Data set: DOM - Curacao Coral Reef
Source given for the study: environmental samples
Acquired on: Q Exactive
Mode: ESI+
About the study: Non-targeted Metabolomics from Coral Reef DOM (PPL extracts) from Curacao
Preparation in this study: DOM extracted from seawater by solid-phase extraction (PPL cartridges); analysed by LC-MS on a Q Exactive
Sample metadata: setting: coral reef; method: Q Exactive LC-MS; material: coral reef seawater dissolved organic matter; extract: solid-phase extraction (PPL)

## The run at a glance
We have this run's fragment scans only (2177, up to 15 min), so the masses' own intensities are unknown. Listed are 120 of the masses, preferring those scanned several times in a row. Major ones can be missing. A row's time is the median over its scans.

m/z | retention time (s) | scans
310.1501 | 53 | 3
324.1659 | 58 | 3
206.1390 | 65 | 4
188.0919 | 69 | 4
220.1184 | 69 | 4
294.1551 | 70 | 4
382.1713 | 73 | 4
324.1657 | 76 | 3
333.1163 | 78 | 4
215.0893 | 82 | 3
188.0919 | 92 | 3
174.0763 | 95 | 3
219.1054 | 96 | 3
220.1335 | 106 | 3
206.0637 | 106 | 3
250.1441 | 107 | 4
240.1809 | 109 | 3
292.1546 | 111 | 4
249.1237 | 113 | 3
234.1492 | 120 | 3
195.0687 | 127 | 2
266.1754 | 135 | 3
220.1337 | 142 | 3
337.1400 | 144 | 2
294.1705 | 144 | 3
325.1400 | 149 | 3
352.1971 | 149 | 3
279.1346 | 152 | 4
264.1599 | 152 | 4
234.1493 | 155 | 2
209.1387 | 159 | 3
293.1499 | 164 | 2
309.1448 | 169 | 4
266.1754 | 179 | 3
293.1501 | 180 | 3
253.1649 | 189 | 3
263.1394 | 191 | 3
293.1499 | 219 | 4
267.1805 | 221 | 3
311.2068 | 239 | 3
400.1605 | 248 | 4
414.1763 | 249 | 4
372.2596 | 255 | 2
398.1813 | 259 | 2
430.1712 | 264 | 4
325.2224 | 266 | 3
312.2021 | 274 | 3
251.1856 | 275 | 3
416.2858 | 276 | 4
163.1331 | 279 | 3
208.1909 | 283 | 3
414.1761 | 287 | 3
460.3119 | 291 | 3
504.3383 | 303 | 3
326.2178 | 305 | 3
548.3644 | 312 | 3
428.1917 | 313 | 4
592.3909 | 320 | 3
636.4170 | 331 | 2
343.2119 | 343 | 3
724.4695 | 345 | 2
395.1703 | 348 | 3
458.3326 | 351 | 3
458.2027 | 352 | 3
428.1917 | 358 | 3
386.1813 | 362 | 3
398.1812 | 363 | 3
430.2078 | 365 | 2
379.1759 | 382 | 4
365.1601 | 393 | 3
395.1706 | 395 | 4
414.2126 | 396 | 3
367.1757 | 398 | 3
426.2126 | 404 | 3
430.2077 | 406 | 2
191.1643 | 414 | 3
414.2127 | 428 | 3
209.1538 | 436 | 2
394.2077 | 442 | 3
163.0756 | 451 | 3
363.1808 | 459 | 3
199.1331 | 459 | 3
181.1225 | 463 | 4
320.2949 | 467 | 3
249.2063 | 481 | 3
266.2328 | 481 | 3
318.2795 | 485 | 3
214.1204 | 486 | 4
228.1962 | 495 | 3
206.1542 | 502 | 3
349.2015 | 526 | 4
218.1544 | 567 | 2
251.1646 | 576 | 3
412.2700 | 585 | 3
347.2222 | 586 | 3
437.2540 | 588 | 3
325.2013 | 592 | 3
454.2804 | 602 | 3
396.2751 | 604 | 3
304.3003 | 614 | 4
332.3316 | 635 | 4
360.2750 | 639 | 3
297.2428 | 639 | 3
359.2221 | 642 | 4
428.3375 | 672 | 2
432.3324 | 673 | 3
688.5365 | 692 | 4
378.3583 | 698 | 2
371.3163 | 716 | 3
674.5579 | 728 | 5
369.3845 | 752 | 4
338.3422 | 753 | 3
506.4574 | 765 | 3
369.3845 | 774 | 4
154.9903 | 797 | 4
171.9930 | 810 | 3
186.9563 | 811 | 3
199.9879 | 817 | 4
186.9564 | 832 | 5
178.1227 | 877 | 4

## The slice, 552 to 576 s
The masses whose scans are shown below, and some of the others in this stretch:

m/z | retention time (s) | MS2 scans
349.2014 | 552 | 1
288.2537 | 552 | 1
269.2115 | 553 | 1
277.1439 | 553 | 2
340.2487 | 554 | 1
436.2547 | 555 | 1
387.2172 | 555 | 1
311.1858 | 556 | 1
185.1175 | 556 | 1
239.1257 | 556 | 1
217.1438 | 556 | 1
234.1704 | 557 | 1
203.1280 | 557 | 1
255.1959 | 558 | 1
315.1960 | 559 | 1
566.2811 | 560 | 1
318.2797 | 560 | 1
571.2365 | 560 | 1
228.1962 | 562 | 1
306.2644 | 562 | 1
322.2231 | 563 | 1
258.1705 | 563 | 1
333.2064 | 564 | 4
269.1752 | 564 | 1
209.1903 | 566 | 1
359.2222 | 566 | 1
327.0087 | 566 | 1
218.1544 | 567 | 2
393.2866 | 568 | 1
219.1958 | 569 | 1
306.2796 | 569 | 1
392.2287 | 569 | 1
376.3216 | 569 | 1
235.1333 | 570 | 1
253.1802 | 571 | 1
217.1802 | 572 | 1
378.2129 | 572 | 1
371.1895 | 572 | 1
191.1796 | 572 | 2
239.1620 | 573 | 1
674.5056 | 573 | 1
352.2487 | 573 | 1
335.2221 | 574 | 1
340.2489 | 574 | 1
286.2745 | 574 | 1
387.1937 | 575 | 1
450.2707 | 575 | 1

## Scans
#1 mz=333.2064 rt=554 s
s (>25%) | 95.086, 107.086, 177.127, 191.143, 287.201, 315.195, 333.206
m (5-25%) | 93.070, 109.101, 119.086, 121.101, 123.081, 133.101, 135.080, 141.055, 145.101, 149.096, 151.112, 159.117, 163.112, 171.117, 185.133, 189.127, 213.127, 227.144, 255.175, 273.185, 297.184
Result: Composition C20H29O4+; not identified further.
Peaks: m/z 333.206 C20H29O4+ precursor; m/z 315.195 C20H27O3+ (loss of H2O); m/z 297.184 C20H25O2+ (loss of 2 H2O); m/z 287.201 C19H27O2+ (loss of CH2O2); m/z 273.185 C18H25O2+ (loss of C2H4O2); m/z 255.175 C18H23O+ (loss of C2H6O3); m/z 227.144 C16H19O+ (loss of C4H10O3); m/z 213.127 C15H17O+ (loss of C5H12O3); m/z 191.143 C13H19O+ (loss of C7H10O3); m/z 189.127 C13H17O+ (loss of C7H12O3); m/z 185.133 C14H17+ (loss of C6H12O4); m/z 177.127 C12H17O+ (loss of C8H12O3); m/z 171.117 C13H15+ (loss of C7H14O4); m/z 163.112 C11H15O+ (loss of C9H14O3); m/z 159.117 C12H15+ (loss of C8H14O4); m/z 151.112 C10H15O+ (loss of C10H14O3); m/z 149.096 C10H13O+ (loss of C10H16O3); m/z 145.101 C11H13+ (loss of C9H16O4); m/z 141.055 C7H9O3+ (loss of C13H20O); m/z 135.080 C9H11O+ (loss of C11H18O3); m/z 133.101 C10H13+; m/z 123.081 C8H11O+; m/z 121.101 C9H13+; m/z 119.086 C9H11+; m/z 109.101 C8H13+; m/z 107.086 C8H11+; m/z 95.086 C7H11+; m/z 93.070 C7H9+

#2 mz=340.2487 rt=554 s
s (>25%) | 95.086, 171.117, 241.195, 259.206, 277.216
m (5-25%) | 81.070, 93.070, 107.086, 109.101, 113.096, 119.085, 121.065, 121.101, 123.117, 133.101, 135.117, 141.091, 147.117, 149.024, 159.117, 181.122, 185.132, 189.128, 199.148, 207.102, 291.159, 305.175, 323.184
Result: C19H34NO4+; most likely C19H30O4 as [M+NH4]+. No structure assigned.
Peaks: m/z 277.216 C18H29O2+ (loss of CH5NO2); m/z 259.206 C18H27O+; m/z 241.195 C18H25+; m/z 185.132 C14H17+; m/z 181.122 C11H17O2+ (loss of C8H17NO2); m/z 171.117 C13H15+; m/z 159.117 C12H15+; m/z 149.024 C8H5O3+; m/z 147.117 C11H15+ (loss of C8H19NO4); m/z 141.091 C8H13O2+ (loss of C11H21NO2); m/z 135.117 C10H15+; m/z 133.101 C10H13+; m/z 123.117 C9H15+; m/z 121.101 C9H13+; m/z 121.065 C8H9O+; m/z 119.085 C9H11+; m/z 113.096 C7H13O+; m/z 109.101 C8H13+; m/z 107.086 C8H11+; m/z 95.086 C7H11+; m/z 93.070 C7H9+; m/z 81.070 C6H9+

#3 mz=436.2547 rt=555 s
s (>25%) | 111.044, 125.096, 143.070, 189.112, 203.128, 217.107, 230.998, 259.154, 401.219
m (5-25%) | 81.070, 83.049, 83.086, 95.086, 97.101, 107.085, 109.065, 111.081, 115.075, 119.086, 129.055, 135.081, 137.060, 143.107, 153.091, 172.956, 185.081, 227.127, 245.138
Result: C20H38NO9+; most likely C20H34O9 as [M+NH4]+. No structure assigned.
Peaks: m/z 259.154 C13H23O5+ (loss of C7H15NO4); m/z 245.138 C12H21O5+ (loss of C8H17NO4); m/z 227.127 C12H19O4+; m/z 217.107 C10H17O5+; m/z 203.128 C10H19O4+; m/z 189.112 C9H17O4+; m/z 185.081 C9H13O4+; m/z 153.091 C9H13O2+; m/z 143.107 C8H15O2+; m/z 143.070 C7H11O3+; m/z 137.060 C8H9O2+; m/z 135.081 C9H11O+; m/z 129.055 C6H9O3+; m/z 125.096 C8H13O+; m/z 119.086 C9H11+; m/z 115.075 C6H11O2+; m/z 111.081 C7H11O+; m/z 111.044 C6H7O2+; m/z 109.065 C7H9O+; m/z 107.085 C8H11+; m/z 97.101 C7H13+; m/z 95.086 C7H11+; m/z 83.086 C6H11+; m/z 83.049 C5H7O+; m/z 81.070 C6H9+

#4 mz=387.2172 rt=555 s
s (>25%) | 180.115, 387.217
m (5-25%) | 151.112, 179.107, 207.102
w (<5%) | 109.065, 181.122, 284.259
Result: Composition C23H31O5+; not identified further. Likely class: Pyrans.
Peaks: m/z 387.217 C23H31O5+ precursor; m/z 207.102 C12H15O3+ (loss of C11H16O2); m/z 181.122 C11H17O2+; m/z 180.115 C11H16O2+•; m/z 179.107 C11H15O2+; m/z 151.112 C10H15O+

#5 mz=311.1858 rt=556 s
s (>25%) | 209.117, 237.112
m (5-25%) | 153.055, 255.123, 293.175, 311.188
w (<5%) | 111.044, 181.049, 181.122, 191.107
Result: C17H27O5+; most likely C17H26O5 as [M+H]+. No structure assigned.
Peaks: m/z 311.188 C17H27O5+ precursor; m/z 293.175 C17H25O4+ (loss of H2O); m/z 255.123 C13H19O5+ (loss of C4H8); m/z 237.112 C13H17O4+ (loss of C4H10O); m/z 209.117 C12H17O3+ (loss of C5H10O2); m/z 191.107 C12H15O2+ (loss of C5H12O3); m/z 181.049 C9H9O4+ (loss of C8H18O); m/z 153.055 C8H9O3+ (loss of C9H18O2); m/z 111.044 C6H7O2+

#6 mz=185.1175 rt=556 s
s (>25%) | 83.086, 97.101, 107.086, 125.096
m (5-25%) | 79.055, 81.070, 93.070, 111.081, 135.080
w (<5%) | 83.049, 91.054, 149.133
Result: Composition C10H17O3+; not identified further.
Peaks: m/z 135.080 C9H11O+; m/z 125.096 C8H13O+ (loss of C2H4O2); m/z 111.081 C7H11O+ (loss of C3H6O2); m/z 107.086 C8H11+ (loss of C2H6O3); m/z 97.101 C7H13+ (loss of C3H4O3); m/z 93.070 C7H9+ (loss of C3H8O3); m/z 83.086 C6H11+ (loss of C4H6O3); m/z 83.049 C5H7O+ (loss of C5H10O2); m/z 81.070 C6H9+ (loss of C4H8O3); m/z 79.055 C6H7+ (loss of C4H10O3)

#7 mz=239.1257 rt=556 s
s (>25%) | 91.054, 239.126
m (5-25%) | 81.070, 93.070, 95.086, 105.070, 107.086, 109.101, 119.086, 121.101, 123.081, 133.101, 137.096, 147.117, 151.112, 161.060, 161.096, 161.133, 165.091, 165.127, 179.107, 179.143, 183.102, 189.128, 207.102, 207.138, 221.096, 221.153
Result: C11H20NaO4+; most likely C11H20O4 as [M+Na]+. No structure assigned.
Peaks: m/z 239.126 C11H20NaO4+ precursor; m/z 183.102 C10H15O3+; m/z 179.107 C11H15O2+; m/z 165.127 C11H17O+; m/z 165.091 C10H13O2+; m/z 161.096 C11H13O+; m/z 151.112 C10H15O+; m/z 147.117 C11H15+; m/z 137.096 C9H13O+; m/z 133.101 C10H13+; m/z 123.081 C8H11O+; m/z 121.101 C9H13+; m/z 119.086 C9H11+; m/z 109.101 C8H13+ (loss of C3H7NaO4); m/z 107.086 C8H11+; m/z 105.070 C8H9+; m/z 95.086 C7H11+ (loss of C4H9NaO4); m/z 93.070 C7H9+; m/z 91.054 C7H7+; m/z 81.070 C6H9+ (loss of C5H11NaO4)

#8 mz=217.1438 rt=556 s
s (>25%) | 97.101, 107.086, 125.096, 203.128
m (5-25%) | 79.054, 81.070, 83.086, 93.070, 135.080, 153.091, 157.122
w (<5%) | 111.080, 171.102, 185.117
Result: Comes out with scan 7, and the two masses fit one molecule, C11H20O4, as [M+Na]+ there and [M+H]+ here. [M+H]+ of C11H20O4, probably Dimethyl azelate, COC(=O)CCCCCCCC(=O)OC. Likely class: Fatty Acyls.
Peaks: m/z 203.128 C10H19O4+ (loss of CH2); m/z 157.122 C9H17O2+ from *CCCCCCCC(=O)OC; m/z 153.091 C9H13O2+; m/z 135.080 C9H11O+; m/z 125.096 C8H13O+ (loss of C3H8O3); m/z 107.086 C8H11+; m/z 97.101 C7H13+ (loss of C4H8O4); m/z 93.070 C7H9+; m/z 83.086 C6H11+ (loss of C5H10O4); m/z 81.070 C6H9+ (loss of C5H12O4); m/z 79.054 C6H7+
Structure candidates for C11H20O4 [M+H]+, most likely first: Dimethyl azelate, COC(=O)CCCCCCCC(=O)OC (0.71); 10-Methoxy-10-oxodecanoic acid, COC(=O)CCCCCCCCC(=O)O (0.04); something else (0.25)

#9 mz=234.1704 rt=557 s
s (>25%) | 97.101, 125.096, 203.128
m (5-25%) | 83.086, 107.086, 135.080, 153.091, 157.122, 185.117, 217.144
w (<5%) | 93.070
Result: Comes out with scan 8, and the two masses fit one molecule, C11H20O4, as [M+H]+ there and [M+NH4]+ here. Tentatively Dimethyl azelate, COC(=O)CCCCCCCC(=O)OC (C11H20O4, [M+NH4]+). Likely class: Fatty Acyls.
Peaks: m/z 217.144 C11H21O4+ (loss of NH3); m/z 203.128 C10H19O4+ (loss of CH5N); m/z 185.117 C10H17O3+; m/z 157.122 C9H17O2+ (loss of C2H7NO2); m/z 153.091 C9H13O2+; m/z 135.080 C9H11O+; m/z 125.096 C8H13O+; m/z 107.086 C8H11+; m/z 97.101 C7H13+ (loss of C4H11NO4); m/z 83.086 C6H11+ (loss of C5H13NO4)
Structure candidates for C11H20O4 [M+NH4]+, most likely first: Dimethyl azelate, COC(=O)CCCCCCCC(=O)OC (0.52); 10-Methoxy-10-oxodecanoic acid, COC(=O)CCCCCCCCC(=O)O (0.06); something else (0.42)

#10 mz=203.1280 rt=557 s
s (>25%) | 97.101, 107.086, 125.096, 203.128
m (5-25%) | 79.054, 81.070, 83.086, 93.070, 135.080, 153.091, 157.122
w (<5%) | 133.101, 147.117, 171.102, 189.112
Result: Composition C10H19O4+; not identified further. May be an in-source fragment.
Peaks: m/z 203.128 C10H19O4+ precursor; m/z 157.122 C9H17O2+ (loss of CH2O2); m/z 153.091 C9H13O2+; m/z 135.080 C9H11O+; m/z 125.096 C8H13O+ (loss of C2H6O3); m/z 107.086 C8H11+; m/z 97.101 C7H13+ (loss of C3H6O4); m/z 93.070 C7H9+; m/z 83.086 C6H11+ (loss of C4H8O4); m/z 81.070 C6H9+ (loss of C4H10O4); m/z 79.054 C6H7+

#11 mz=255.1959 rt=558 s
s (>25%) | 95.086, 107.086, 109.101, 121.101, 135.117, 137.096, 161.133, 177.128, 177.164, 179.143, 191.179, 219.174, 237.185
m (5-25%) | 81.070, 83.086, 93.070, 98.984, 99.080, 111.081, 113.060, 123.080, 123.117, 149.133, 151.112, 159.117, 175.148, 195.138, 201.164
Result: Composition C15H27O3+; not identified further.
Peaks: m/z 237.185 C15H25O2+ (loss of H2O); m/z 219.174 C15H23O+ (loss of 2 H2O); m/z 201.164 C15H21+ (loss of 3 H2O); m/z 195.138 C12H19O2+ (loss of C3H8O); m/z 191.179 C14H23+ (loss of CH2O2 + H2O); m/z 179.143 C12H19O+ (loss of C3H8O2); m/z 177.164 C13H21+ (loss of C2H6O3); m/z 177.128 C12H17O+; m/z 175.148 C13H19+; m/z 161.133 C12H17+; m/z 159.117 C12H15+; m/z 151.112 C10H15O+ (loss of C5H12O2); m/z 149.133 C11H17+ (loss of C4H10O3); m/z 137.096 C9H13O+ (loss of C6H14O2); m/z 135.117 C10H15+ (loss of C5H12O3); m/z 123.117 C9H15+ (loss of C6H12O3); m/z 123.080 C8H11O+ (loss of C7H16O2); m/z 121.101 C9H13+ (loss of C6H14O3); m/z 113.060 C6H9O2+ (loss of C9H18O); m/z 111.081 C7H11O+ (loss of C8H16O2); m/z 109.101 C8H13+ (loss of C7H14O3); m/z 107.086 C8H11+ (loss of C7H16O3); m/z 99.080 C6H11O+ (loss of C9H16O2); m/z 95.086 C7H11+ (loss of C8H16O3); m/z 93.070 C7H9+ (loss of C8H18O3); m/z 83.086 C6H11+ (loss of C9H16O3); m/z 81.070 C6H9+ (loss of C9H18O3)

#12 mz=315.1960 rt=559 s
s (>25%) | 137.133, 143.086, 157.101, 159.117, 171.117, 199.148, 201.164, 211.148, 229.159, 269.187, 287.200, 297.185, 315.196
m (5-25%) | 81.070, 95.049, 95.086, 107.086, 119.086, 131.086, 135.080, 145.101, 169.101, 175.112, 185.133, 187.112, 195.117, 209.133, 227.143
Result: Composition C20H27O3+; not identified further.
Peaks: m/z 315.196 C20H27O3+ precursor; m/z 297.185 C20H25O2+ (loss of H2O); m/z 287.200 C19H27O2+ (loss of CO); m/z 229.159 C16H21O+ (loss of C4H6O2); m/z 227.143 C16H19O+ (loss of C4H8O2); m/z 211.148 C16H19+ (loss of C4H8O3); m/z 209.133 C16H17+ (loss of C4H10O3); m/z 201.164 C15H21+ (loss of C5H6O3); m/z 199.148 C15H19+ (loss of C5H8O3); m/z 195.117 C15H15+ (loss of C5H12O3); m/z 187.112 C13H15O+ (loss of C7H12O2); m/z 185.133 C14H17+ (loss of C6H10O3); m/z 175.112 C12H15O+ (loss of C8H12O2); m/z 171.117 C13H15+ (loss of C7H12O3); m/z 169.101 C13H13+ (loss of C7H14O3); m/z 159.117 C12H15+ (loss of C8H12O3); m/z 157.101 C12H13+ (loss of C8H14O3); m/z 145.101 C11H13+ (loss of C9H14O3); m/z 143.086 C11H11+ (loss of C9H16O3); m/z 137.133 C10H17+ (loss of C10H10O3); m/z 135.080 C9H11O+ (loss of C11H16O2); m/z 131.086 C10H11+ (loss of C10H16O3); m/z 119.086 C9H11+ (loss of C11H16O3); m/z 107.086 C8H11+; m/z 95.086 C7H11+; m/z 95.049 C6H7O+; m/z 81.070 C6H9+

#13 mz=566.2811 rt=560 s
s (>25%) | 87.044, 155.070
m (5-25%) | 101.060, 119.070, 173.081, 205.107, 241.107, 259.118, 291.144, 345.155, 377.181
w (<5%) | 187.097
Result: C25H44NO13+; most likely C25H40O13 as [M+NH4]+. No structure assigned. Likely class: Carboxylic acids and derivatives.
Peaks: m/z 377.181 C17H29O9+ (loss of C8H15NO4); m/z 345.155 C16H25O8+; m/z 291.144 C13H23O7+; m/z 259.118 C12H19O6+; m/z 241.107 C12H17O5+; m/z 205.107 C9H17O5+; m/z 187.097 C9H15O4+; m/z 173.081 C8H13O4+; m/z 155.070 C8H11O3+; m/z 119.070 C5H11O3+; m/z 101.060 C5H9O2+; m/z 87.044 C4H7O2+
Structure candidates for C25H40O13 [M+NH4]+, most likely first: COC(=O)CC(C)OC(=O)CC(C)OC(=O)CC(C)OC(=O)CC(C)OC(=O)CC(C)OC(=O)CC(C)O (in silico) (0.16); something else (0.84)

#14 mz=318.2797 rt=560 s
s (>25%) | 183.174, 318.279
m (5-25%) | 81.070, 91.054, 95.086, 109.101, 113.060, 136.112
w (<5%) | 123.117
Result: Ion formula probably C21H36NO+.
Peaks: m/z 318.279 C21H36NO+ precursor; m/z 183.174 C12H23O+ (loss of C9H13N); m/z 136.112 C9H14N+ (loss of C12H22O); m/z 109.101 C8H13+; m/z 95.086 C7H11+; m/z 91.054 C7H7+; m/z 81.070 C6H9+

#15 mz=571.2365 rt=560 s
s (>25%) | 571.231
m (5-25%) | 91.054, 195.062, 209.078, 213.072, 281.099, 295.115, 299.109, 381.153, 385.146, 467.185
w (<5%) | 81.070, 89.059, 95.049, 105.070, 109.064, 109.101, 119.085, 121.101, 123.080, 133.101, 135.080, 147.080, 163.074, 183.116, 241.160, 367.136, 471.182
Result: Elutes with scan 13, and together they fit one molecule, C25H40O13, as [M+NH4]+ there and [M+Na]+ here. From this scan alone: Fragments with one fitting formula: 133.101 C10H13+, 123.080 C8H11O+, 121.101 C9H13+, 119.085 C9H11+, 105.070 C8H9+, 95.049 C6H7O+, 91.054 C7H7+, 89.059 C4H9O2+, 81.070 C6H9+.

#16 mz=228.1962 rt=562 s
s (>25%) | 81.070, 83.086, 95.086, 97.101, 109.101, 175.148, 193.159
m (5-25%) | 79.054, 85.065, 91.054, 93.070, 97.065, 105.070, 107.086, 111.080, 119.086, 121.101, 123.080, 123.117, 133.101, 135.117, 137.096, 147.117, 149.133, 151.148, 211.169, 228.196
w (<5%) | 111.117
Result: Composition C13H26NO2+; not identified further. Likely class: Fatty Acyls.
Peaks: m/z 228.196 C13H26NO2+ precursor; m/z 211.169 C13H23O2+ (loss of NH3); m/z 193.159 C13H21O+ (loss of H2O + NH3); m/z 175.148 C13H19+ (loss of 2 H2O + NH3); m/z 151.148 C11H19+ (loss of C2H7NO2); m/z 149.133 C11H17+; m/z 147.117 C11H15+; m/z 135.117 C10H15+; m/z 133.101 C10H13+; m/z 123.117 C9H15+ (loss of C4H11NO2); m/z 123.080 C8H11O+; m/z 121.101 C9H13+; m/z 119.086 C9H11+; m/z 111.117 C8H15+ (loss of C5H11NO2); m/z 111.080 C7H11O+ (loss of C6H15NO); m/z 109.101 C8H13+ (loss of C5H13NO2); m/z 107.086 C8H11+; m/z 105.070 C8H9+; m/z 97.101 C7H13+ (loss of C6H13NO2); m/z 97.065 C6H9O+ (loss of C7H17NO); m/z 95.086 C7H11+ (loss of C6H15NO2); m/z 93.070 C7H9+; m/z 91.054 C7H7+; m/z 85.065 C5H9O+ (loss of C8H17NO); m/z 83.086 C6H11+ (loss of C7H15NO2); m/z 81.070 C6H9+ (loss of C7H17NO2); m/z 79.054 C6H7+

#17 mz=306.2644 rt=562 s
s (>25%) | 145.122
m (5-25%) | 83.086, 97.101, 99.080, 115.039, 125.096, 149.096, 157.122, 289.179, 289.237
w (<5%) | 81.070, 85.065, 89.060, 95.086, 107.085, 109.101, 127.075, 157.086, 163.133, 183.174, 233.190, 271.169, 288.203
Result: Ion formula probably C16H36NO4+.
Peaks: m/z 289.237 C16H33O4+ (loss of NH3); m/z 157.122 C9H17O2+; m/z 149.096 C10H13O+; m/z 145.122 C8H17O2+ (loss of C8H19NO2); m/z 127.075 C7H11O2+; m/z 125.096 C8H13O+; m/z 115.039 C5H7O3+; m/z 107.085 C8H11+; m/z 99.080 C6H11O+; m/z 97.101 C7H13+; m/z 95.086 C7H11+; m/z 85.065 C5H9O+; m/z 83.086 C6H11+

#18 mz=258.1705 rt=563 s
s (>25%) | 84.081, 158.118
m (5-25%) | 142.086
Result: Composition C13H24NO4+; not identified further.
Peaks: m/z 158.118 C8H16NO2+ (loss of C5H8O2); m/z 142.086 C7H12NO2+ (loss of C6H12O2); m/z 84.081 C5H10N+ (loss of C8H14O4)

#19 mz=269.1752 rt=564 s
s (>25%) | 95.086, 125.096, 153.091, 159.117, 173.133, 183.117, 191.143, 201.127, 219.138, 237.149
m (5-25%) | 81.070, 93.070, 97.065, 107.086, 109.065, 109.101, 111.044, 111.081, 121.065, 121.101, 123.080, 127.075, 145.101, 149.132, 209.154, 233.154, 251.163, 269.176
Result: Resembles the [M+H]+ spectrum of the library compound (CC(C(=O)O)=C1CCC2(C)CCC(=O)C(C)C2C1=O, m/z 265.1434); the precursor differs by +H4. Likely C15H24O4, observed as [M+H]+. The link is tentative.
Peaks: m/z 269.176 C15H25O4+ precursor; m/z 251.163 C15H23O3+ (loss of H2O); m/z 237.149 C14H21O3+ (loss of CH4O); m/z 233.154 C15H21O2+ (loss of 2 H2O); m/z 219.138 C14H19O2+; m/z 209.154 C13H21O2+ (loss of C2H4O2); m/z 201.127 C14H17O+; m/z 191.143 C13H19O+ (loss of C2H6O3); m/z 183.117 C14H15+; m/z 173.133 C13H17+; m/z 159.117 C12H15+; m/z 149.132 C11H17+ (loss of C4H8O4); m/z 145.101 C11H13+; m/z 125.096 C8H13O+ (loss of C7H12O3); m/z 123.080 C8H11O+ (loss of C7H14O3); m/z 121.101 C9H13+ (loss of C6H12O4); m/z 121.065 C8H9O+ (loss of C7H16O3); m/z 111.081 C7H11O+ (loss of C8H14O3); m/z 109.101 C8H13+ (loss of C7H12O4); m/z 109.065 C7H9O+ (loss of C8H16O3); m/z 107.086 C8H11+ (loss of C7H14O4); m/z 97.065 C6H9O+ (loss of C9H16O3); m/z 95.086 C7H11+ (loss of C8H14O4); m/z 93.070 C7H9+ (loss of C8H16O4); m/z 81.070 C6H9+ (loss of C9H16O4)

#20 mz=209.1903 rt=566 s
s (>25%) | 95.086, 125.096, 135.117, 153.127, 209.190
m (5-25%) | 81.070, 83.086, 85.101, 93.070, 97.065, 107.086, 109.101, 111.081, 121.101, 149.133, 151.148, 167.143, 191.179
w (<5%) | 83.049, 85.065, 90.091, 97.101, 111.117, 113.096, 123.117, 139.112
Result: Composition C14H25O+; not identified further.
Peaks: m/z 209.190 C14H25O+ precursor; m/z 191.179 C14H23+ (loss of H2O); m/z 167.143 C11H19O+ (loss of C3H6); m/z 153.127 C10H17O+ (loss of C4H8); m/z 151.148 C11H19+ (loss of C3H6O); m/z 149.133 C11H17+ (loss of C3H8O); m/z 139.112 C9H15O+ (loss of C5H10); m/z 135.117 C10H15+ (loss of C4H10O); m/z 125.096 C8H13O+ (loss of C6H12); m/z 123.117 C9H15+ (loss of C5H10O); m/z 121.101 C9H13+ (loss of C5H12O); m/z 111.081 C7H11O+ (loss of C7H14); m/z 109.101 C8H13+ (loss of C6H12O); m/z 107.086 C8H11+ (loss of C6H14O); m/z 97.101 C7H13+ (loss of C7H12O); m/z 97.065 C6H9O+ (loss of C8H16); m/z 95.086 C7H11+ (loss of C7H14O); m/z 93.070 C7H9+ (loss of C7H16O); m/z 85.101 C6H13+ (loss of C8H12O); m/z 85.065 C5H9O+ (loss of C9H16); m/z 83.086 C6H11+ (loss of C8H14O); m/z 83.049 C5H7O+ (loss of C9H18); m/z 81.070 C6H9+ (loss of C8H16O)

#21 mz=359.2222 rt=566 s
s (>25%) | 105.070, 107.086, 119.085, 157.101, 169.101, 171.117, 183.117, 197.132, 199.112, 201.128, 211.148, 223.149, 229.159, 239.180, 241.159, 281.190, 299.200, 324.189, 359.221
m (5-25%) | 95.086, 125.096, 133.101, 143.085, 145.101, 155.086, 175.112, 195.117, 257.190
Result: Composition C22H31O4+; not identified further.
Peaks: m/z 359.221 C22H31O4+ precursor; m/z 299.200 C20H27O2+ (loss of C2H4O2); m/z 281.190 C20H25O+ (loss of C2H6O3); m/z 257.190 C18H25O+ (loss of C4H6O3); m/z 241.159 C17H21O+ (loss of C5H10O3); m/z 239.180 C18H23+ (loss of C4H8O4); m/z 229.159 C16H21O+ (loss of C6H10O3); m/z 223.149 C17H19+ (loss of C5H12O4); m/z 211.148 C16H19+ (loss of C6H12O4); m/z 201.128 C14H17O+ (loss of C8H14O3); m/z 199.112 C14H15O+ (loss of C8H16O3); m/z 197.132 C15H17+ (loss of C7H14O4); m/z 195.117 C15H15+ (loss of C7H16O4); m/z 183.117 C14H15+ (loss of C8H16O4); m/z 175.112 C12H15O+ (loss of C10H16O3); m/z 171.117 C13H15+ (loss of C9H16O4); m/z 169.101 C13H13+ (loss of C9H18O4); m/z 157.101 C12H13+; m/z 155.086 C12H11+; m/z 145.101 C11H13+; m/z 143.085 C11H11+; m/z 133.101 C10H13+; m/z 125.096 C8H13O+; m/z 119.085 C9H11+; m/z 107.086 C8H11+; m/z 105.070 C8H9+; m/z 95.086 C7H11+

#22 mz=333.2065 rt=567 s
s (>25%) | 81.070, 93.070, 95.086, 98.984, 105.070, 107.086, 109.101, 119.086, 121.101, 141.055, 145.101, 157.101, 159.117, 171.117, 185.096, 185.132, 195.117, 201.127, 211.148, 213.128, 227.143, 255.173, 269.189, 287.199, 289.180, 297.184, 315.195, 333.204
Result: Composition C20H29O4+; not identified further.
Peaks: m/z 333.204 C20H29O4+ precursor; m/z 315.195 C20H27O3+ (loss of H2O); m/z 297.184 C20H25O2+ (loss of 2 H2O); m/z 289.180 C18H25O3+ (loss of C2H4O); m/z 227.143 C16H19O+ (loss of C4H10O3); m/z 213.128 C15H17O+ (loss of C5H12O3); m/z 211.148 C16H19+ (loss of C4H10O4); m/z 201.127 C14H17O+ (loss of C6H12O3); m/z 185.132 C14H17+ (loss of C6H12O4); m/z 185.096 C13H13O+ (loss of C7H16O3); m/z 171.117 C13H15+ (loss of C7H14O4); m/z 159.117 C12H15+ (loss of C8H14O4); m/z 157.101 C12H13+ (loss of C8H16O4); m/z 145.101 C11H13+ (loss of C9H16O4); m/z 141.055 C7H9O3+ (loss of C13H20O); m/z 121.101 C9H13+; m/z 119.086 C9H11+; m/z 109.101 C8H13+; m/z 107.086 C8H11+; m/z 105.070 C8H9+; m/z 95.086 C7H11+; m/z 93.070 C7H9+; m/z 81.070 C6H9+

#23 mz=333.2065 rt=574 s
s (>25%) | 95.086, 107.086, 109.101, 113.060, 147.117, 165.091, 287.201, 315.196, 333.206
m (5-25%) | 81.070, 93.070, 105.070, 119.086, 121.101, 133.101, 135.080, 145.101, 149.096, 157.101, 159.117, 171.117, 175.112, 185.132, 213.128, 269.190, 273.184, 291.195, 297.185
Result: Composition C20H29O4+; not identified further.
Peaks: m/z 333.206 C20H29O4+ precursor; m/z 315.196 C20H27O3+ (loss of H2O); m/z 297.185 C20H25O2+ (loss of 2 H2O); m/z 291.195 C18H27O3+ (loss of C2H2O); m/z 287.201 C19H27O2+ (loss of CH2O2); m/z 273.184 C18H25O2+ (loss of C2H4O2); m/z 269.190 C19H25O+ (loss of CH2O2 + H2O); m/z 213.128 C15H17O+ (loss of C5H12O3); m/z 185.132 C14H17+ (loss of C6H12O4); m/z 175.112 C12H15O+ (loss of C8H14O3); m/z 171.117 C13H15+ (loss of C7H14O4); m/z 165.091 C10H13O2+ (loss of C10H16O2); m/z 159.117 C12H15+ (loss of C8H14O4); m/z 157.101 C12H13+ (loss of C8H16O4); m/z 149.096 C10H13O+ (loss of C10H16O3); m/z 147.117 C11H15+ (loss of C9H14O4); m/z 145.101 C11H13+ (loss of C9H16O4); m/z 135.080 C9H11O+ (loss of C11H18O3); m/z 133.101 C10H13+; m/z 121.101 C9H13+; m/z 119.086 C9H11+; m/z 113.060 C6H9O2+; m/z 109.101 C8H13+; m/z 107.086 C8H11+; m/z 105.070 C8H9+; m/z 95.086 C7H11+; m/z 93.070 C7H9+; m/z 81.070 C6H9+

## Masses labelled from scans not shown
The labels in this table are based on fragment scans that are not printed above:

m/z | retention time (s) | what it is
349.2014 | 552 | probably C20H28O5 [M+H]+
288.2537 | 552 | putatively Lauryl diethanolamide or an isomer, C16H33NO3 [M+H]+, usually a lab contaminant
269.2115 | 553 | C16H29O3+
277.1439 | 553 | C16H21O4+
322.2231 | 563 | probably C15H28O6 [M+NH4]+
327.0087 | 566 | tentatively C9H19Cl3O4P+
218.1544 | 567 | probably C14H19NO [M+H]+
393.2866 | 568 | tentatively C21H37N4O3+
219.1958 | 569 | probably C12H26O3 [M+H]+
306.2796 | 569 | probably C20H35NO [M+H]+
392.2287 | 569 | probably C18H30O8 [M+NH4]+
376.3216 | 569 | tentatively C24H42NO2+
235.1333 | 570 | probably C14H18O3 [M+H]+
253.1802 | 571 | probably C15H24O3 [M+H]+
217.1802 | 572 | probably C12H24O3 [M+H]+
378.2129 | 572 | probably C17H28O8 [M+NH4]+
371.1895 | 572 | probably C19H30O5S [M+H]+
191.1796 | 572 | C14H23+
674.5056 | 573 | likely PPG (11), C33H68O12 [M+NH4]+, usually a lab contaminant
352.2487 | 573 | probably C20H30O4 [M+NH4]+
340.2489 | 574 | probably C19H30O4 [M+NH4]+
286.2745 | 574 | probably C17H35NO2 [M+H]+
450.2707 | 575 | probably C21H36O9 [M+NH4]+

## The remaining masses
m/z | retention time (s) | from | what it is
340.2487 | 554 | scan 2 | probably C19H30O4 [M+NH4]+
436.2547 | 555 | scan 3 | probably C20H34O9 [M+NH4]+
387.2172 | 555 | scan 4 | C23H31O5+
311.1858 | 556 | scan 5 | probably C17H26O5 [M+H]+
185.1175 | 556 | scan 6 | C10H17O3+
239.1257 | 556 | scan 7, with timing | probably [M+Na]+ of the molecule that gives 217.1438 (likely Dimethyl azelate)
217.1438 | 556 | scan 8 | likely Dimethyl azelate, C11H20O4 [M+H]+
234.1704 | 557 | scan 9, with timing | probably [M+NH4]+ of the molecule that gives 217.1438 (likely Dimethyl azelate)
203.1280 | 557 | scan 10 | C10H19O4+
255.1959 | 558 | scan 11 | C15H27O3+
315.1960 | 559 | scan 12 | C20H27O3+
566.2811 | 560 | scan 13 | probably C25H40O13 [M+NH4]+
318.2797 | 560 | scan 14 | tentatively C21H36NO+
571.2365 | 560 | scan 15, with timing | probably [M+Na]+ of the molecule that gives 566.2811 (C25H40O13)
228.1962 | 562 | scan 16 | C13H26NO2+
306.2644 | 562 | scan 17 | tentatively C16H36NO4+
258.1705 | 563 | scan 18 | C13H24NO4+
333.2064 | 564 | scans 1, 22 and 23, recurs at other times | C20H29O4+ (perhaps background, or a peak's tail)
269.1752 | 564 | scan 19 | probably C15H24O4 [M+H]+
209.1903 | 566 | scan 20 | C14H25O+
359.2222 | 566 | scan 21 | C22H31O4+
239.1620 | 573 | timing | probably [M+Na]+ of the molecule that gives 217.1802 (C12H24O3)
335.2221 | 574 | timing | probably [M+H]+ of the molecule that gives 352.2487 (C20H30O4)
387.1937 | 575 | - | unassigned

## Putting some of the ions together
- At 556 s, 3 masses probably come from one molecule, likely Dimethyl azelate (C11H20O4): 217.1438 [M+H]+, 239.1257 [M+Na]+ and 234.1704 [M+NH4]+.
- At 560 s, 2 masses probably come from one molecule, C25H40O13: 566.2811 [M+NH4]+ and 571.2365 [M+Na]+.
- At 572 s, 2 masses probably come from one molecule, C12H24O3: 217.1802 [M+H]+ and 239.1620 [M+Na]+.
- At 573 s, 2 masses probably come from one molecule, C20H30O4: 352.2487 [M+NH4]+ and 335.2221 [M+H]+.